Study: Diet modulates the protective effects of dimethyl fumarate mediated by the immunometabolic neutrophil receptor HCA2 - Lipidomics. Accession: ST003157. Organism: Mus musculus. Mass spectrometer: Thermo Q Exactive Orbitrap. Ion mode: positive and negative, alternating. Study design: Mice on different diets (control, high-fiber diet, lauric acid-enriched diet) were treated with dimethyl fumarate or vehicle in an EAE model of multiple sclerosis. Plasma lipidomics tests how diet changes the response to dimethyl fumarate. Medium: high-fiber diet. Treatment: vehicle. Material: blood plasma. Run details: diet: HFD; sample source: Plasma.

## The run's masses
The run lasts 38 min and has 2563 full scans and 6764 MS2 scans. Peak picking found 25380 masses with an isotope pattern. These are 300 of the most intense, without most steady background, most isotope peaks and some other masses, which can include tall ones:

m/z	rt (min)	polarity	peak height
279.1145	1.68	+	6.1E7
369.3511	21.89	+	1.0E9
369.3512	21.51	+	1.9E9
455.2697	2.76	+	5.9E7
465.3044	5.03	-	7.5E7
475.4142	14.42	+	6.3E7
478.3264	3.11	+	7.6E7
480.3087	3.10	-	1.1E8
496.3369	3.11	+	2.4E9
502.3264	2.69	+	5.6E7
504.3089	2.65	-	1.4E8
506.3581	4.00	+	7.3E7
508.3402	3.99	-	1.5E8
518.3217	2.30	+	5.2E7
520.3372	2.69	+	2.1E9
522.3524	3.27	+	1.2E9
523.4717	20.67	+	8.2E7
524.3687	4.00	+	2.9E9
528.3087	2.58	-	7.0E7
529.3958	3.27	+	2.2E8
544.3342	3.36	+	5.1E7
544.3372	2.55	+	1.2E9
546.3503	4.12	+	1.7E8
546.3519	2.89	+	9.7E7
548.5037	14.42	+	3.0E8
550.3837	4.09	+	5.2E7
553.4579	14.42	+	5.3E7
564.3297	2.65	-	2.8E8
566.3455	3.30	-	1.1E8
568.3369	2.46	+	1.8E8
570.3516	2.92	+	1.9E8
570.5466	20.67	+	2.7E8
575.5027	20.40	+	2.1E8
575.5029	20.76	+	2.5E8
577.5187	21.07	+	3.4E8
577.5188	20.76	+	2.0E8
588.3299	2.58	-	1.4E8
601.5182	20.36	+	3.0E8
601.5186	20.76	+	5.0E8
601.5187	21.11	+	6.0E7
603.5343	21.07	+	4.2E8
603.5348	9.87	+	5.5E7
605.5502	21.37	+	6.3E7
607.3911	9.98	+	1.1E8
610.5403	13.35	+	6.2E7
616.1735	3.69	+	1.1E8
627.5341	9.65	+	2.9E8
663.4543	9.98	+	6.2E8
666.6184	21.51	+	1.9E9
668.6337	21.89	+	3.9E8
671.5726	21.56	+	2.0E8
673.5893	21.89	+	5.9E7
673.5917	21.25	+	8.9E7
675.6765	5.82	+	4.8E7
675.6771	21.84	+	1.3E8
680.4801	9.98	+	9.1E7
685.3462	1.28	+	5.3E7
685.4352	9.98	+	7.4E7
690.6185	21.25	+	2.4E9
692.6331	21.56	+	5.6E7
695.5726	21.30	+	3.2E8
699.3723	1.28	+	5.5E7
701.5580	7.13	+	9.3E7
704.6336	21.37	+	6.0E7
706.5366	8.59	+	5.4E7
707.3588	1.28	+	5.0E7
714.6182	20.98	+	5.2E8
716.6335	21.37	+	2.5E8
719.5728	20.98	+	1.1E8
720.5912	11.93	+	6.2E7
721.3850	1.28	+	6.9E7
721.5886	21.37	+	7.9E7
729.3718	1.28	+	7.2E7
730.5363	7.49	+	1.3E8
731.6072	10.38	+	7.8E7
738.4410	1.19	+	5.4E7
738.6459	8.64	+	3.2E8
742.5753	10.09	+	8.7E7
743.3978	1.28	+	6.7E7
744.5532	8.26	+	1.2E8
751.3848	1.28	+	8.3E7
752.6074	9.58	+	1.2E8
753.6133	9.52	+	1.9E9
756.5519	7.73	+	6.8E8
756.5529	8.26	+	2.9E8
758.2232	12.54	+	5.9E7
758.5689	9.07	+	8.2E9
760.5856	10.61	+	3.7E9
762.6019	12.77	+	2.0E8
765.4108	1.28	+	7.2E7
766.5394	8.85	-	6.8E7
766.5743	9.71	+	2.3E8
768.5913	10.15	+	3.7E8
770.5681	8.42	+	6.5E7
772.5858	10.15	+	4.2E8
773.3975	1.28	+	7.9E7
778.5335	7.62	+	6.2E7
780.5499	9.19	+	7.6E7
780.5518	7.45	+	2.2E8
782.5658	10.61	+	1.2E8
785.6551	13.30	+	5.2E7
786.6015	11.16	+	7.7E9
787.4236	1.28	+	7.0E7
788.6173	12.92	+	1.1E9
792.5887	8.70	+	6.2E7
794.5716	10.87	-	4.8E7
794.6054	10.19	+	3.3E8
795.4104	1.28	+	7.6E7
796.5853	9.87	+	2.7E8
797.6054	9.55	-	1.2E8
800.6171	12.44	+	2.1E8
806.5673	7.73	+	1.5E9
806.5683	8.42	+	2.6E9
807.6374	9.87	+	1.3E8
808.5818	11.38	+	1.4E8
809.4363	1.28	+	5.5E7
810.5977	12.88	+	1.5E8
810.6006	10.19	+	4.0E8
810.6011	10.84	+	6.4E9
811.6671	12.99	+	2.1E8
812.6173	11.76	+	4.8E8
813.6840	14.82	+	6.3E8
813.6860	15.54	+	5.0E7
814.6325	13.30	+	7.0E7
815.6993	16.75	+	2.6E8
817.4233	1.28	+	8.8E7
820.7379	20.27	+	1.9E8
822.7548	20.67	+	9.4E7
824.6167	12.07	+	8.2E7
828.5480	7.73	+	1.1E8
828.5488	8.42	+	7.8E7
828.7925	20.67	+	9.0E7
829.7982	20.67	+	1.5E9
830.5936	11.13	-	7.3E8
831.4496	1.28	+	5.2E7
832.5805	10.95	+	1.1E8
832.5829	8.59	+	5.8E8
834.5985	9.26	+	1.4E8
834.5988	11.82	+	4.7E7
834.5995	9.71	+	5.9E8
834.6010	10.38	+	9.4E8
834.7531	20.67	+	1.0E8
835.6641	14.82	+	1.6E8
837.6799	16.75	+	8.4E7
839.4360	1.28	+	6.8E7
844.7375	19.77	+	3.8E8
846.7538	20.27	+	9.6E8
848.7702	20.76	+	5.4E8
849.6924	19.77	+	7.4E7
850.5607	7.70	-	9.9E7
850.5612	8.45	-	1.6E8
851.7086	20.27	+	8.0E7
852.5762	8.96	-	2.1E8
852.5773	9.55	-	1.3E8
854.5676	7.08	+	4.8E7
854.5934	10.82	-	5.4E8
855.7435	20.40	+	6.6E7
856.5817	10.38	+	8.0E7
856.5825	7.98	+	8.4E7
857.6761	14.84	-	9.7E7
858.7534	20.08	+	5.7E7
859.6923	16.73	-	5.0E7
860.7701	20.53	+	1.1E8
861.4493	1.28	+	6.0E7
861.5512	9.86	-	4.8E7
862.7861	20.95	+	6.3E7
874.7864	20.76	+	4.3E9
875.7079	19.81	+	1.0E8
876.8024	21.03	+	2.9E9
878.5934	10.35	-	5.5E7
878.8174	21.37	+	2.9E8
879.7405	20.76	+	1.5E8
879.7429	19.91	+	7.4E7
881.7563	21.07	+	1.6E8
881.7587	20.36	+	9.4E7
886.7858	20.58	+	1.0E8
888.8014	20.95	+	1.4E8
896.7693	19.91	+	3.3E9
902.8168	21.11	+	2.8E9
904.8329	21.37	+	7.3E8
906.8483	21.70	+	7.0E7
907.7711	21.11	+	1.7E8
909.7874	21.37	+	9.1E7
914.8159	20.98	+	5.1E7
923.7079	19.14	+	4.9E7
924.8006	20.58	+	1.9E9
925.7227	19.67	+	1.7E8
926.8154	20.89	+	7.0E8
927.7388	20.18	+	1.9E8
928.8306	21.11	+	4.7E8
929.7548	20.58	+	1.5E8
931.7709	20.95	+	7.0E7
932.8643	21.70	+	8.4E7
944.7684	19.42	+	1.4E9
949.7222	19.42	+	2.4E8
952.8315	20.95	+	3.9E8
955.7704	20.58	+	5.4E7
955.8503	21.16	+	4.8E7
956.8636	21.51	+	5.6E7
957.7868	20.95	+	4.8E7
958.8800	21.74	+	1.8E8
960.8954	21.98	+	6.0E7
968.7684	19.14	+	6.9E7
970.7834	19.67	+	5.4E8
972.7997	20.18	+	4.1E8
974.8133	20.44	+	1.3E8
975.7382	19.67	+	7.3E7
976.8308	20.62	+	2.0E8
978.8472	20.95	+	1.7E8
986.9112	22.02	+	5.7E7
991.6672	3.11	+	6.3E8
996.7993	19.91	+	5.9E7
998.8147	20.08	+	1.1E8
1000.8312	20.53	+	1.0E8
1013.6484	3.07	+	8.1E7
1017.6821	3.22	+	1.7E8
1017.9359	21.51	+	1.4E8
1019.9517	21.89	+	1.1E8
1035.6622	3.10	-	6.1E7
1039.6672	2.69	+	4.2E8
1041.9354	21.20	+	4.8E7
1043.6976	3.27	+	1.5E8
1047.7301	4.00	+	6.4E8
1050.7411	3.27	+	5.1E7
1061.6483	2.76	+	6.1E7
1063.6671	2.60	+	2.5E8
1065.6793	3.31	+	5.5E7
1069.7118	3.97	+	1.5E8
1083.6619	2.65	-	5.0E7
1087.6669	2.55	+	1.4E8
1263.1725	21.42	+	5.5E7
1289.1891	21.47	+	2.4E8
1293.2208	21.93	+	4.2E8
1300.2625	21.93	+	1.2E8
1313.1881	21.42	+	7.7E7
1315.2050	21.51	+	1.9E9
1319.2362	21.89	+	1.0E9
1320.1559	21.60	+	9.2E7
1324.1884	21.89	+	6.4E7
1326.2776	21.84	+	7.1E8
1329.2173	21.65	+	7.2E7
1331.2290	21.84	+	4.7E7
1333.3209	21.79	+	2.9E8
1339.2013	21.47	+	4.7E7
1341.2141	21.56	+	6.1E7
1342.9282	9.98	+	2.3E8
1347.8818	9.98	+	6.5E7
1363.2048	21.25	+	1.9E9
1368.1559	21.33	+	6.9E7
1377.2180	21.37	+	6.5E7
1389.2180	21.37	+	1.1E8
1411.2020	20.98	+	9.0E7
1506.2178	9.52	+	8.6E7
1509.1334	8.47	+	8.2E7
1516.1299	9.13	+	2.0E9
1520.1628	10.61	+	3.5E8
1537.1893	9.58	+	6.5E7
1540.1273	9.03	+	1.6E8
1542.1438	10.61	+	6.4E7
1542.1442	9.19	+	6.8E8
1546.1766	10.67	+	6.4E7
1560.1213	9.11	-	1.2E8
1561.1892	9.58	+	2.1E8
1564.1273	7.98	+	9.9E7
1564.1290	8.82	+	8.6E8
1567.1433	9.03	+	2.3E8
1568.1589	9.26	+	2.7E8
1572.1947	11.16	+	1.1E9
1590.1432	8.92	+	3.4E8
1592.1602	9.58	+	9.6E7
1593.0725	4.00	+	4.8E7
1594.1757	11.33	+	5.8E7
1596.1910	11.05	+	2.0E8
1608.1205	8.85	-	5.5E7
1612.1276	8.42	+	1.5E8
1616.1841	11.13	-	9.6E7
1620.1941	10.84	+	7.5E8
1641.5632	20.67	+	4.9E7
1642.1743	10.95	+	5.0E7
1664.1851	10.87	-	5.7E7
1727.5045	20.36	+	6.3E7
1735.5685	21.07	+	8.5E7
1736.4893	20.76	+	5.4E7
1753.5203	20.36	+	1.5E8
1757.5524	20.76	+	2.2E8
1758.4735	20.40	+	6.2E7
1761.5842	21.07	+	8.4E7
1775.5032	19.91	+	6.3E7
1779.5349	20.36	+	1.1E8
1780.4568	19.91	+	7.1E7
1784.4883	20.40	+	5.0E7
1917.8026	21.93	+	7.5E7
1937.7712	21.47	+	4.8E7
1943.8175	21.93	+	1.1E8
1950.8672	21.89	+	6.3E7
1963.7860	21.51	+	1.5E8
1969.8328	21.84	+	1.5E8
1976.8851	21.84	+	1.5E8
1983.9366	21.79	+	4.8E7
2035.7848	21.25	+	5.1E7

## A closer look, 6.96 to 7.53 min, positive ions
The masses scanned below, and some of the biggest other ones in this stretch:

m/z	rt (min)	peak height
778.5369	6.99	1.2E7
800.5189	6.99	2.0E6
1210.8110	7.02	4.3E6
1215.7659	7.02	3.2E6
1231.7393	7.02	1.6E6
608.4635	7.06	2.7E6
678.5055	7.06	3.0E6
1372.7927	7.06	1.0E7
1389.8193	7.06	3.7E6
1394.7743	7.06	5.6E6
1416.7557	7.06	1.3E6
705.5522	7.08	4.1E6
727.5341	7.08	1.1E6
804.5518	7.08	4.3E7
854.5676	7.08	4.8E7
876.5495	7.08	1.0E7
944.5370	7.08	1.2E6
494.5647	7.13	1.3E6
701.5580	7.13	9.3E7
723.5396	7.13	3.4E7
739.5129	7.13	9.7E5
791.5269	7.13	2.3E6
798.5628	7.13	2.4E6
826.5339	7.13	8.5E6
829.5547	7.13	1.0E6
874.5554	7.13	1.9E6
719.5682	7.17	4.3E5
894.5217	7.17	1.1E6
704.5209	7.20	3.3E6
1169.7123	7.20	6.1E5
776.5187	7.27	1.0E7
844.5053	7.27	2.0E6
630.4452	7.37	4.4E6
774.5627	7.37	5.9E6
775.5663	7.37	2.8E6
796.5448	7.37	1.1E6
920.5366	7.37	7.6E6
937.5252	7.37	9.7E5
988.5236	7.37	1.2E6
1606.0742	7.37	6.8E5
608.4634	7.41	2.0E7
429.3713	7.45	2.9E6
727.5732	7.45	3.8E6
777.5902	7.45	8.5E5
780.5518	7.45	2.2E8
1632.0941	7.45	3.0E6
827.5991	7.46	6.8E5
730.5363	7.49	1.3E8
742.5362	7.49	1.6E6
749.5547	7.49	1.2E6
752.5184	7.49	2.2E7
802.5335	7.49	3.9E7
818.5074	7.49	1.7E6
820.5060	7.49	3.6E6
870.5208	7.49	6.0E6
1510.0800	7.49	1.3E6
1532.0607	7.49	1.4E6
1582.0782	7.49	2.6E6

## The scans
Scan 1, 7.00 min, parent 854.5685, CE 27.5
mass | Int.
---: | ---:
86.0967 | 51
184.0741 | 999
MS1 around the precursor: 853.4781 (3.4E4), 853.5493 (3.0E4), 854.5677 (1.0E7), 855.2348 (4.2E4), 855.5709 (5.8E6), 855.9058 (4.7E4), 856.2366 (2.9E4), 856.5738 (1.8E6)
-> [M+H]+ of PC 42:10, C50H80NO8P.
Peak assignments: 86.0967 C5H12N+; 184.0741 C5H15NO4P+

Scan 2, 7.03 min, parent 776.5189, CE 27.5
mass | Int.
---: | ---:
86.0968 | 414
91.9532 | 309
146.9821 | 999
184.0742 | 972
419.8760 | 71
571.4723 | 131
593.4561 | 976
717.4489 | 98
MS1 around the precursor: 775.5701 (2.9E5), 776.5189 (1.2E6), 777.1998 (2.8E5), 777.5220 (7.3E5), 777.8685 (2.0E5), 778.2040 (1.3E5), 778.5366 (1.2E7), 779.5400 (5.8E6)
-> Ion formula C42H76NNaO8P+; adduct and structure open.
Peak assignments: 86.0968 C5H12N+; 146.9821 C2H5NaO4P+; 717.4489 C39H67NaO8P+

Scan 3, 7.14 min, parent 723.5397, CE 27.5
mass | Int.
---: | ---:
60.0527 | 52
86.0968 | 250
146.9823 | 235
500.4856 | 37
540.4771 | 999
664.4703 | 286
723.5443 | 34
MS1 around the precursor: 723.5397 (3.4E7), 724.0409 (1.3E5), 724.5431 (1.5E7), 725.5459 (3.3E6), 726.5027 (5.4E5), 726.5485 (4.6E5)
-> [M+Na]+ of SM 34:2;O2, C39H77N2O6P.
Peak assignments: 86.0968 C5H12N+; 146.9823 C2H5NaO4P+; 664.4703 C36H68NNaO6P+; 723.5443 precursor

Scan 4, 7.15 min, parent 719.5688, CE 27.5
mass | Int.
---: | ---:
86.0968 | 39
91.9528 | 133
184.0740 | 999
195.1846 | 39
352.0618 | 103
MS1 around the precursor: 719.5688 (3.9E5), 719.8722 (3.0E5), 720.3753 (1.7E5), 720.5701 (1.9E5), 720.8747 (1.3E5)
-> Ion formula probably C39H80N2O7P+.
Peak assignments: 184.0740 C5H15NO4P+

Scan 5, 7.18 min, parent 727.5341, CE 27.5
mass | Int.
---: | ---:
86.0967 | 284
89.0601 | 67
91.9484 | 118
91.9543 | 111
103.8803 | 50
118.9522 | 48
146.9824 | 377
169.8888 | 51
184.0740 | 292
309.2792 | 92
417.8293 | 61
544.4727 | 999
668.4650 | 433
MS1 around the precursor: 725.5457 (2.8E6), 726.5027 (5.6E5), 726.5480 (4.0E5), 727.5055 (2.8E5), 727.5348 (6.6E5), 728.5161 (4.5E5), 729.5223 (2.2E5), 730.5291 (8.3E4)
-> Probably SM 33:1;O3, C38H77N2O7P, as [M+Na]+.
Peak assignments: 86.0967 C5H12N+; 118.9522 C2O4P+; 146.9824 C2H5NaO4P+; 668.4650 C35H68NNaO7P+

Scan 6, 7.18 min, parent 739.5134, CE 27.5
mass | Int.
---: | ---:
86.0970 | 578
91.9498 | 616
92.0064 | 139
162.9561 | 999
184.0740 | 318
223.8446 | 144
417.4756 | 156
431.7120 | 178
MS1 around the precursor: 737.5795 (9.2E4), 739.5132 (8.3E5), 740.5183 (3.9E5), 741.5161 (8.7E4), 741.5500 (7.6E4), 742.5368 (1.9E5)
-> Comes out with scan 3, and the two masses fit one molecule, C39H77N2O6P, as [M+Na]+ there and [M+K]+ here. Probably SM 34:2;O2, C39H77N2O6P, as [M+K]+. This ion alone may not settle the call.
Peak assignments: 86.0970 C5H12N+; 162.9561 C2H5KO4P+

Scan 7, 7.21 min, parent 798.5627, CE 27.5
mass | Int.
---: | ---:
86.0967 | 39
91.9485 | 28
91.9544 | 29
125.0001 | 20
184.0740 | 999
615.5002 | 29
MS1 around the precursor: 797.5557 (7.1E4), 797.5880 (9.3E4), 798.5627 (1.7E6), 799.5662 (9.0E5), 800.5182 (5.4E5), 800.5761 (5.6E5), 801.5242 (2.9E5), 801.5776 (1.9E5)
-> Probably PC 36:4;O, C44H80NO9P, as [M+H]+.
Peak assignments: 184.0740 C5H15NO4P+

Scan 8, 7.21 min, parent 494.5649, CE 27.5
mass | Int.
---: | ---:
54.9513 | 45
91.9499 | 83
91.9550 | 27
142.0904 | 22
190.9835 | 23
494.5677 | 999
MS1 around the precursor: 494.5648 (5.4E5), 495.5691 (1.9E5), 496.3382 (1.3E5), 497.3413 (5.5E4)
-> Likely inorganic or metal-containing ion. A better scan would help confirm this.

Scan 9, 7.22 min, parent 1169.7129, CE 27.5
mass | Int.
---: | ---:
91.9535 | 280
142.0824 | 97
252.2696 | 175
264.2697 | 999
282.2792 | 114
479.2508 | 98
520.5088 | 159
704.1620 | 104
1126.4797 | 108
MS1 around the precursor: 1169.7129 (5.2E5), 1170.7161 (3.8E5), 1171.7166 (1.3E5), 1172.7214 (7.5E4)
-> [M+H]+ of C57H104N2O22; a weak lead is CCCCCCCCCCCCCC=CC(O)C(COC1OC(CO)C(OC2OC(CO)C(O)C(OC3(C(=O)O)CC(O)C(NC(=O)CO)C(C(O)C(O)CO)O3)C2O)C(O)C1O)NC(=O)CCCCCCCCCCCCCCC or something close to it.
Ranked candidates for C57H104N2O22 [M+H]+: CCCCCCCCCCCCCC=CC(O)C(COC1OC(CO)C(OC2OC(CO)C(O)C(OC3(C(=O)O)CC(O)C(NC(=O)CO)C(C(O)C(O)CO)O3)C2O)C(O)C1O)NC(=O)CCCCCCCCCCCCCCC, p=16%; other, p=84%
Peak assignments: 252.2696 C17H34N+; 264.2697 C18H34N+; 282.2792 C18H36NO+

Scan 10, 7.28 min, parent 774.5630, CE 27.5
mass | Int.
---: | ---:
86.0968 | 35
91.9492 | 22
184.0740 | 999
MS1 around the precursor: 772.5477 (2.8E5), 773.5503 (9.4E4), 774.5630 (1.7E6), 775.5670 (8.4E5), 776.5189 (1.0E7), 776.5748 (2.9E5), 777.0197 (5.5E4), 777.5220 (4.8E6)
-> C42H81NO9P+; most likely C42H80NO9P as [M+H]+. No structure assigned.
Peak assignments: 184.0740 C5H15NO4P+

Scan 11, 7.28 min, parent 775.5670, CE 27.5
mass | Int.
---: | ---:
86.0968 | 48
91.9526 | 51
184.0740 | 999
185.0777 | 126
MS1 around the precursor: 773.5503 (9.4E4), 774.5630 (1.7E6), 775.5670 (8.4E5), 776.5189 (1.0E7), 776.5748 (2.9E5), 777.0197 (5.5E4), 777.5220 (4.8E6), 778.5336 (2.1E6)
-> Probably PC 34:2;O, C42H80NO9P, as [M+H]+. The selected precursor is its M+1 isotope peak.

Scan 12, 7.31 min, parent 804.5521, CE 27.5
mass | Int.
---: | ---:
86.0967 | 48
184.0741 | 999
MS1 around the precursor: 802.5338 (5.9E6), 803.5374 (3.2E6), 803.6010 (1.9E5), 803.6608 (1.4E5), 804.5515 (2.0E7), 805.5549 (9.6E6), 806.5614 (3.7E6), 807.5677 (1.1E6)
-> [M+H]+ of PC 38:7, C46H78NO8P.
Peak assignments: 86.0967 C5H12N+; 184.0741 C5H15NO4P+

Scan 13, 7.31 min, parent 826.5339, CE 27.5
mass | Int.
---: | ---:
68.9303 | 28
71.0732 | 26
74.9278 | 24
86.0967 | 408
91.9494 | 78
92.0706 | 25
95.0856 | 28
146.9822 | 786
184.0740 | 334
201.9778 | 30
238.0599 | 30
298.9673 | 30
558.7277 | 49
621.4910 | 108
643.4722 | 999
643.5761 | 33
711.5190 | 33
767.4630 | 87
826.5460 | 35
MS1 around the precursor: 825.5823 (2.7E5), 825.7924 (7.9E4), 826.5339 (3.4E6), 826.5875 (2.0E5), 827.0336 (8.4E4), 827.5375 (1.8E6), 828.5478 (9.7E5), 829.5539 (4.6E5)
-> Elutes with scan 12, and together they fit one molecule, C46H78NO8P, as [M+H]+ there and [M+Na]+ here. So this ion is probably C46H78NNaO8P+.
Peak assignments: 86.0967 C5H12N+; 146.9822 C2H5NaO4P+; 767.4630 C43H69NaO8P+; 826.5460 precursor

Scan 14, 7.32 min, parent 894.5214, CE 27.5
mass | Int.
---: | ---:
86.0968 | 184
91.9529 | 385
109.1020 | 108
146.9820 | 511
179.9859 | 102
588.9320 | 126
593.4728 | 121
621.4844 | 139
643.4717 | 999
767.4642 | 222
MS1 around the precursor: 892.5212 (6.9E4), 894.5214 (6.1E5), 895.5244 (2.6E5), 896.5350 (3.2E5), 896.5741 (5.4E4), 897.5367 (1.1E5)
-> By mass alone: 109.1020 C8H13+, 86.0968 C5H12N+. Commonly read as 86.0968 (leucine or isoleucine immonium), though other structures fit.

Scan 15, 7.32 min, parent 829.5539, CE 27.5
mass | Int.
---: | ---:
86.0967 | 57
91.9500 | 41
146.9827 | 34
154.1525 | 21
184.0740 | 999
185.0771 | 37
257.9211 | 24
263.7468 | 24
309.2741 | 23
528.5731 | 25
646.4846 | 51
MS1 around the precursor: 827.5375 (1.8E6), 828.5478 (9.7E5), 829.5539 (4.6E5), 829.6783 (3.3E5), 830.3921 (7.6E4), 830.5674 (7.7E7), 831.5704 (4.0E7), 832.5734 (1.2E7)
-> Ion formula probably C47H78N2O8P+. This ion alone may not settle the call.
Peak assignments: 86.0967 C5H12N+; 184.0740 C5H15NO4P+

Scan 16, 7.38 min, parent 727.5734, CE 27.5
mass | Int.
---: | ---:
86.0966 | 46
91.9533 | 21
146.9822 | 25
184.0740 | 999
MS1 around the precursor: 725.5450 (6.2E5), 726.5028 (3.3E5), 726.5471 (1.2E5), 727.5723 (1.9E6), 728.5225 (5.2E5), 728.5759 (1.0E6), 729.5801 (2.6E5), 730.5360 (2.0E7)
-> C41H80N2O6P+; most likely C41H79N2O6P as [M+H]+. No structure assigned.
Peak assignments: 86.0966 C5H12N+; 184.0740 C5H15NO4P+

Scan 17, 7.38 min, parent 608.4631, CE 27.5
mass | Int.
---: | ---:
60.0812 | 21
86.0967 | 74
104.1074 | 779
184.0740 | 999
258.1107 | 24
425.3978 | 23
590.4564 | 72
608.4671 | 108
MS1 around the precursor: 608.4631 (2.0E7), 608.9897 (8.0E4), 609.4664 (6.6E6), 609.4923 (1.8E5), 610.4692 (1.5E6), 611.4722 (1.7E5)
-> LPC 24:0, C32H66NO7P, [M+H]+; lysophosphatidylcholine by its class-specific fragments.
Peak assignments: 86.0967 C5H12N+; 104.1074 C5H14NO+; 184.0740 C5H15NO4P+; 590.4564 C32H65NO6P+; 608.4671 precursor

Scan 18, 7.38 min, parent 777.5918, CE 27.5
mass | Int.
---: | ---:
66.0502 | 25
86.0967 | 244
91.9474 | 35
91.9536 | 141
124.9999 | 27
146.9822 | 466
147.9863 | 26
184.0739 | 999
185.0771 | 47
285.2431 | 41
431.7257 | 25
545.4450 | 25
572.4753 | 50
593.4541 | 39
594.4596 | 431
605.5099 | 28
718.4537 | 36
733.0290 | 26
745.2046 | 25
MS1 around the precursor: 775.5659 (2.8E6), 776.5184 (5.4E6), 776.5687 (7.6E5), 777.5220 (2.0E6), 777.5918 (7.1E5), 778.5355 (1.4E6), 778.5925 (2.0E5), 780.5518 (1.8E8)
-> C45H82N2O6P+; most likely C45H81N2O6P as [M+H]+. No structure assigned. The spectrum may be mixed.
Peak assignments: 86.0967 C5H12N+; 184.0739 C5H15NO4P+; 285.2431 C17H33O3+

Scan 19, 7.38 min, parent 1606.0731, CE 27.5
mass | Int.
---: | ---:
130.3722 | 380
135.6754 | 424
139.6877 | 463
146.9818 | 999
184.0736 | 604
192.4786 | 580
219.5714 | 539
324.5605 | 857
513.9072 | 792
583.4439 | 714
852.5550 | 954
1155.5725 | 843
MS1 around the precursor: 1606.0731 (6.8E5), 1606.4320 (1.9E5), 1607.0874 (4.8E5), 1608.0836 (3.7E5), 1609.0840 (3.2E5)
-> Ion formula probably C90H156N2NaO16P2+. This ion alone may not settle the call. Some main peaks are unassigned, so the spectrum may be mixed.

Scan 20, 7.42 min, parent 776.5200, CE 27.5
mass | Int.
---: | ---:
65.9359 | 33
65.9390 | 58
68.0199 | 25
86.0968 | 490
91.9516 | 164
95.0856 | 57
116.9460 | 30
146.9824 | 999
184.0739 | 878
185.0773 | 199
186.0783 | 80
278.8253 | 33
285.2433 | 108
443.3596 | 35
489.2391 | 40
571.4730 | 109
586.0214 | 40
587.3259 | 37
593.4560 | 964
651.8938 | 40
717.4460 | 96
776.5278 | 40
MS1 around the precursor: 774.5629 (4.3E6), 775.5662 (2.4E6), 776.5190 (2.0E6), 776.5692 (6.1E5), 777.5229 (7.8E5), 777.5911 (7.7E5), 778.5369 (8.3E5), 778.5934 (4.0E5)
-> A weak lead: PC 34:4, C42H76NO8P, [M+Na]+.
Peak assignments: 86.0968 C5H12N+; 95.0856 C7H11+; 146.9824 C2H5NaO4P+; 285.2433 C17H33O3+; 489.2391 C25H39NaO6P+; 717.4460 C39H67NaO8P+; 776.5278 precursor

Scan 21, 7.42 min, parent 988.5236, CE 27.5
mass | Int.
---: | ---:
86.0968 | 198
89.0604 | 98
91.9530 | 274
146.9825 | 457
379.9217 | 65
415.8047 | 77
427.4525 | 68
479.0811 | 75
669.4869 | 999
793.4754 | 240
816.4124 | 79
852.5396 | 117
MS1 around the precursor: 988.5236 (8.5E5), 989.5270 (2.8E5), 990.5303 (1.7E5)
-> By mass alone: 89.0604 C4H9O2+, 86.0968 C5H12N+. Commonly read as 86.0968 (leucine or isoleucine immonium), though other structures fit.

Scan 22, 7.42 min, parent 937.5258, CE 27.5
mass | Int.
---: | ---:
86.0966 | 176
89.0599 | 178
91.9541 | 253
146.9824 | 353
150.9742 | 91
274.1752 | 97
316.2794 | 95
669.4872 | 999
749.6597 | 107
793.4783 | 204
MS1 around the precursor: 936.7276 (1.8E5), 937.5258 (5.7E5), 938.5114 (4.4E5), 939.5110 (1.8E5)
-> By mass alone: 89.0599 C4H9O2+, 86.0966 C5H12N+. Commonly read as 89.0599 (polyethylene glycol unit), 86.0966 (leucine or isoleucine immonium), though other structures fit.

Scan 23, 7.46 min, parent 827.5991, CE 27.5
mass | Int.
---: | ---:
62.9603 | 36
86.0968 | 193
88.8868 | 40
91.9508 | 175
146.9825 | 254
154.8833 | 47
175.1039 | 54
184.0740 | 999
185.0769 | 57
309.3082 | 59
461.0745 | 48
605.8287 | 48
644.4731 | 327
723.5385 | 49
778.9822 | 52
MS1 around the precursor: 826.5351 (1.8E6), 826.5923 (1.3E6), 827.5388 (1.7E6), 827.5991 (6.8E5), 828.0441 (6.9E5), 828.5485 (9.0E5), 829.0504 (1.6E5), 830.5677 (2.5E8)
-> Probably PC 38:4;O, C46H84NO9P, as [M+H]+. The selected precursor is its M+1 isotope peak. The spectrum may be mixed.

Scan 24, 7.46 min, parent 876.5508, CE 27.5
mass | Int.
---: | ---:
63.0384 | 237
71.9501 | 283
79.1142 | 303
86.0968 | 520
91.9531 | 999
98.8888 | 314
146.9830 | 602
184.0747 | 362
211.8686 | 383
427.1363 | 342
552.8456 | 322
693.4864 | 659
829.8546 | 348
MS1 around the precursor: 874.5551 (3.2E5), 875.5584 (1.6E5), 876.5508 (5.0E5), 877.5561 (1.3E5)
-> This mass peaks at the same time as that of scan 1, and together they fit one molecule, C50H80NO8P, as [M+H]+ there and [M+Na]+ here. That would make the ion C50H80NNaO8P+.

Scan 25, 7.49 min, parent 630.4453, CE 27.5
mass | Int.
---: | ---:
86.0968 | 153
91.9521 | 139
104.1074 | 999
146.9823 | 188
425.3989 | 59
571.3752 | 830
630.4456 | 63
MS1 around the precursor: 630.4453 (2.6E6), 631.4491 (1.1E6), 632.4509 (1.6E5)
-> Elutes with scan 17, and the two masses fit one molecule, C32H66NO7P, as [M+H]+ there and [M+Na]+ here. Probably LPC 24:0, C32H66NO7P, as [M+Na]+.
Peak assignments: 86.0968 C5H12N+; 104.1074 C5H14NO+; 146.9823 C2H5NaO4P+; 425.3989 C27H53O3+; 571.3752 C29H57NaO7P+; 630.4456 precursor

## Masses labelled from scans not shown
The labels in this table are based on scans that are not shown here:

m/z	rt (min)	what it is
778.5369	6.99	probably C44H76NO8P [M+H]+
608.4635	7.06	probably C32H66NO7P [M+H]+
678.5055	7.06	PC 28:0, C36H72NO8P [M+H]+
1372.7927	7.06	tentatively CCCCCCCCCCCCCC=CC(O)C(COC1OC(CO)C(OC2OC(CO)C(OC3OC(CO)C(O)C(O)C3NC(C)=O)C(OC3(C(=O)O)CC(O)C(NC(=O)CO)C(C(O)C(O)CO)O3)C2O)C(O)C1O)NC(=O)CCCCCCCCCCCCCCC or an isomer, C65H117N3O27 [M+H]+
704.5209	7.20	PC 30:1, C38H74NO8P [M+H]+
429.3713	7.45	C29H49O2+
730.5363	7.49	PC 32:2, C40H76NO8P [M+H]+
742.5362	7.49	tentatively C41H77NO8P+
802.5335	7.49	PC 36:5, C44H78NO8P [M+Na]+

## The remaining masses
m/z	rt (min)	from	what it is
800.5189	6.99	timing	probably [M+Na]+ of the molecule that gives 778.5369 (C44H76NO8P)
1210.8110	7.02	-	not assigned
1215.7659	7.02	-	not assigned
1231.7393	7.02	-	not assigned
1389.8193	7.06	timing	probably [M+NH4]+ of the molecule that gives 1372.7927 (C65H117N3O27)
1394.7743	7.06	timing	probably [M+Na]+ of the molecule that gives 1372.7927 (C65H117N3O27)
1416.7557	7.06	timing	probably [M+2Na-H]+ of the molecule that gives 1372.7927 (C65H117N3O27)
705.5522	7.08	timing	probably [M+H]+ of the molecule that gives 727.5341 (likely SM 33:1;O3)
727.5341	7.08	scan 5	likely SM 33:1;O3, C38H77N2O7P [M+Na]+
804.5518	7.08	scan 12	PC 38:7, C46H78NO8P [M+H]+
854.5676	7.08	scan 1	PC 42:10, C50H80NO8P [M+H]+
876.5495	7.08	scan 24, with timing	probably [M+Na]+ of the molecule that gives 854.5676 (PC 42:10)
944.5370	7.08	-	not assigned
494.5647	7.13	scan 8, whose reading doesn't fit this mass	not assigned
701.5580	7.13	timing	probably [M+H]+ of the molecule that gives 723.5396 (SM 34:2;O2)
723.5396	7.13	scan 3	SM 34:2;O2, C39H77N2O6P [M+Na]+
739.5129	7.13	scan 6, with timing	probably [M+K]+ of the molecule that gives 723.5396 (SM 34:2;O2)
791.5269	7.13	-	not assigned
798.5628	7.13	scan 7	likely PC 36:4;O, C44H80NO9P [M+H]+
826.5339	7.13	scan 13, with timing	probably [M+Na]+ of the molecule that gives 804.5518 (PC 38:7)
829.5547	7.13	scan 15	tentatively C47H78N2O8P+
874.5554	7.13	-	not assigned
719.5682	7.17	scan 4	tentatively C39H80N2O7P+
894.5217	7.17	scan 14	not assigned
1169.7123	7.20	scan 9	tentatively CCCCCCCCCCCCCC=CC(O)C(COC1OC(CO)C(OC2OC(CO)C(O)C(OC3(C(=O)O)CC(O)C(NC(=O)CO)C(C(O)C(O)CO)O3)C2O)C(O)C1O)NC(=O)CCCCCCCCCCCCCCC or an isomer, C57H104N2O22 [M+H]+
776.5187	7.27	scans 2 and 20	tentatively PC 34:4, C42H76NO8P [M+Na]+
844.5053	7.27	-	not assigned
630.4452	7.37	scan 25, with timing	probably [M+Na]+ of the molecule that gives 608.4634 (LPC 24:0)
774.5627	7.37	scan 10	probably C42H80NO9P [M+H]+
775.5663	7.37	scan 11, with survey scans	probably an isotope peak of 774.5627
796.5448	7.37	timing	probably [M+Na]+ of the molecule that gives 774.5627 (C42H80NO9P)
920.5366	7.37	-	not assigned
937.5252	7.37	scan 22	not assigned
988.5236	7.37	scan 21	not assigned
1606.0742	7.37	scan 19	tentatively C90H156N2NaO16P2+ (the spectrum may be mixed)
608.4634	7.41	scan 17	LPC 24:0, C32H66NO7P [M+H]+
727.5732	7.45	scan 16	probably C41H79N2O6P [M+H]+
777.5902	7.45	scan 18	probably C45H81N2O6P [M+H]+ (the spectrum may be mixed)
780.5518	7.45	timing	probably [M+H]+ of the molecule that gives 802.5335 (PC 36:5)
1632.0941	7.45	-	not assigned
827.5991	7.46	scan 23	perhaps an isotope peak of C46H85NO9P+
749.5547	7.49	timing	probably [M+Na]+ of the molecule that gives 727.5732 (C41H79N2O6P)
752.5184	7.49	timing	probably [M+Na]+ of the molecule that gives 730.5363 (PC 32:2)
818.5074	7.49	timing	probably [M+K]+ of the molecule that gives 802.5335 (PC 36:5)
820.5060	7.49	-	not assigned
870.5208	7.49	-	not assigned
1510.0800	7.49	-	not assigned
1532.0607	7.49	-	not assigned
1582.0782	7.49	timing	probably [2M+Na]+ of the molecule that gives 802.5335 (PC 36:5)

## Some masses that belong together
- At 6.99 min, 2 masses probably come from one molecule, C44H76NO8P: 778.5369 [M+H]+ and 800.5189 [M+Na]+.
- At 7.06 min, 4 masses probably come from one molecule, tentatively CCCCCCCCCCCCCC=CC(O)C(COC1OC(CO)C(OC2OC(CO)C(OC3OC(CO)C(O)C(O)C3NC(C)=O)C(OC3(C(=O)O)CC(O)C(NC(=O)CO)C(C(O)C(O)CO)O3)C2O)C(O)C1O)NC(=O)CCCCCCCCCCCCCCC or an isomer (C65H117N3O27): 1372.7927 [M+H]+, 1394.7743 [M+Na]+, 1389.8193 [M+NH4]+ and 1416.7557 [M+2Na-H]+.
- At 7.08 min, 2 masses probably come from one molecule, PC 42:10 (C50H80NO8P): 854.5676 [M+H]+ and 876.5495 [M+Na]+.
- At 7.08 min, 2 masses probably come from one molecule, PC 38:7 (C46H78NO8P): 804.5518 [M+H]+ and 826.5339 [M+Na]+.
- At 7.08 min, 2 masses probably come from one molecule, likely SM 33:1;O3 (C38H77N2O7P): 727.5341 [M+Na]+ and 705.5522 [M+H]+.
- At 7.13 min, 3 masses probably come from one molecule, SM 34:2;O2 (C39H77N2O6P): 723.5396 [M+Na]+, 701.5580 [M+H]+ and 739.5129 [M+K]+.
- At 7.37 min, 2 masses probably come from one molecule, C42H80NO9P: 774.5627 [M+H]+ and 796.5448 [M+Na]+.
- At 7.41 min, 2 masses probably come from one molecule, LPC 24:0 (C32H66NO7P): 608.4634 [M+H]+ and 630.4452 [M+Na]+.
- At 7.45 min, 2 masses probably come from one molecule, C41H79N2O6P: 727.5732 [M+H]+ and 749.5547 [M+Na]+.
- At 7.49 min, 2 masses probably come from one molecule, PC 32:2 (C40H76NO8P): 730.5363 [M+H]+ and 752.5184 [M+Na]+.
- At 7.49 min, 4 masses probably come from one molecule, PC 36:5 (C44H78NO8P): 802.5335 [M+Na]+, 780.5518 [M+H]+, 818.5074 [M+K]+ and 1582.0782 [2M+Na]+.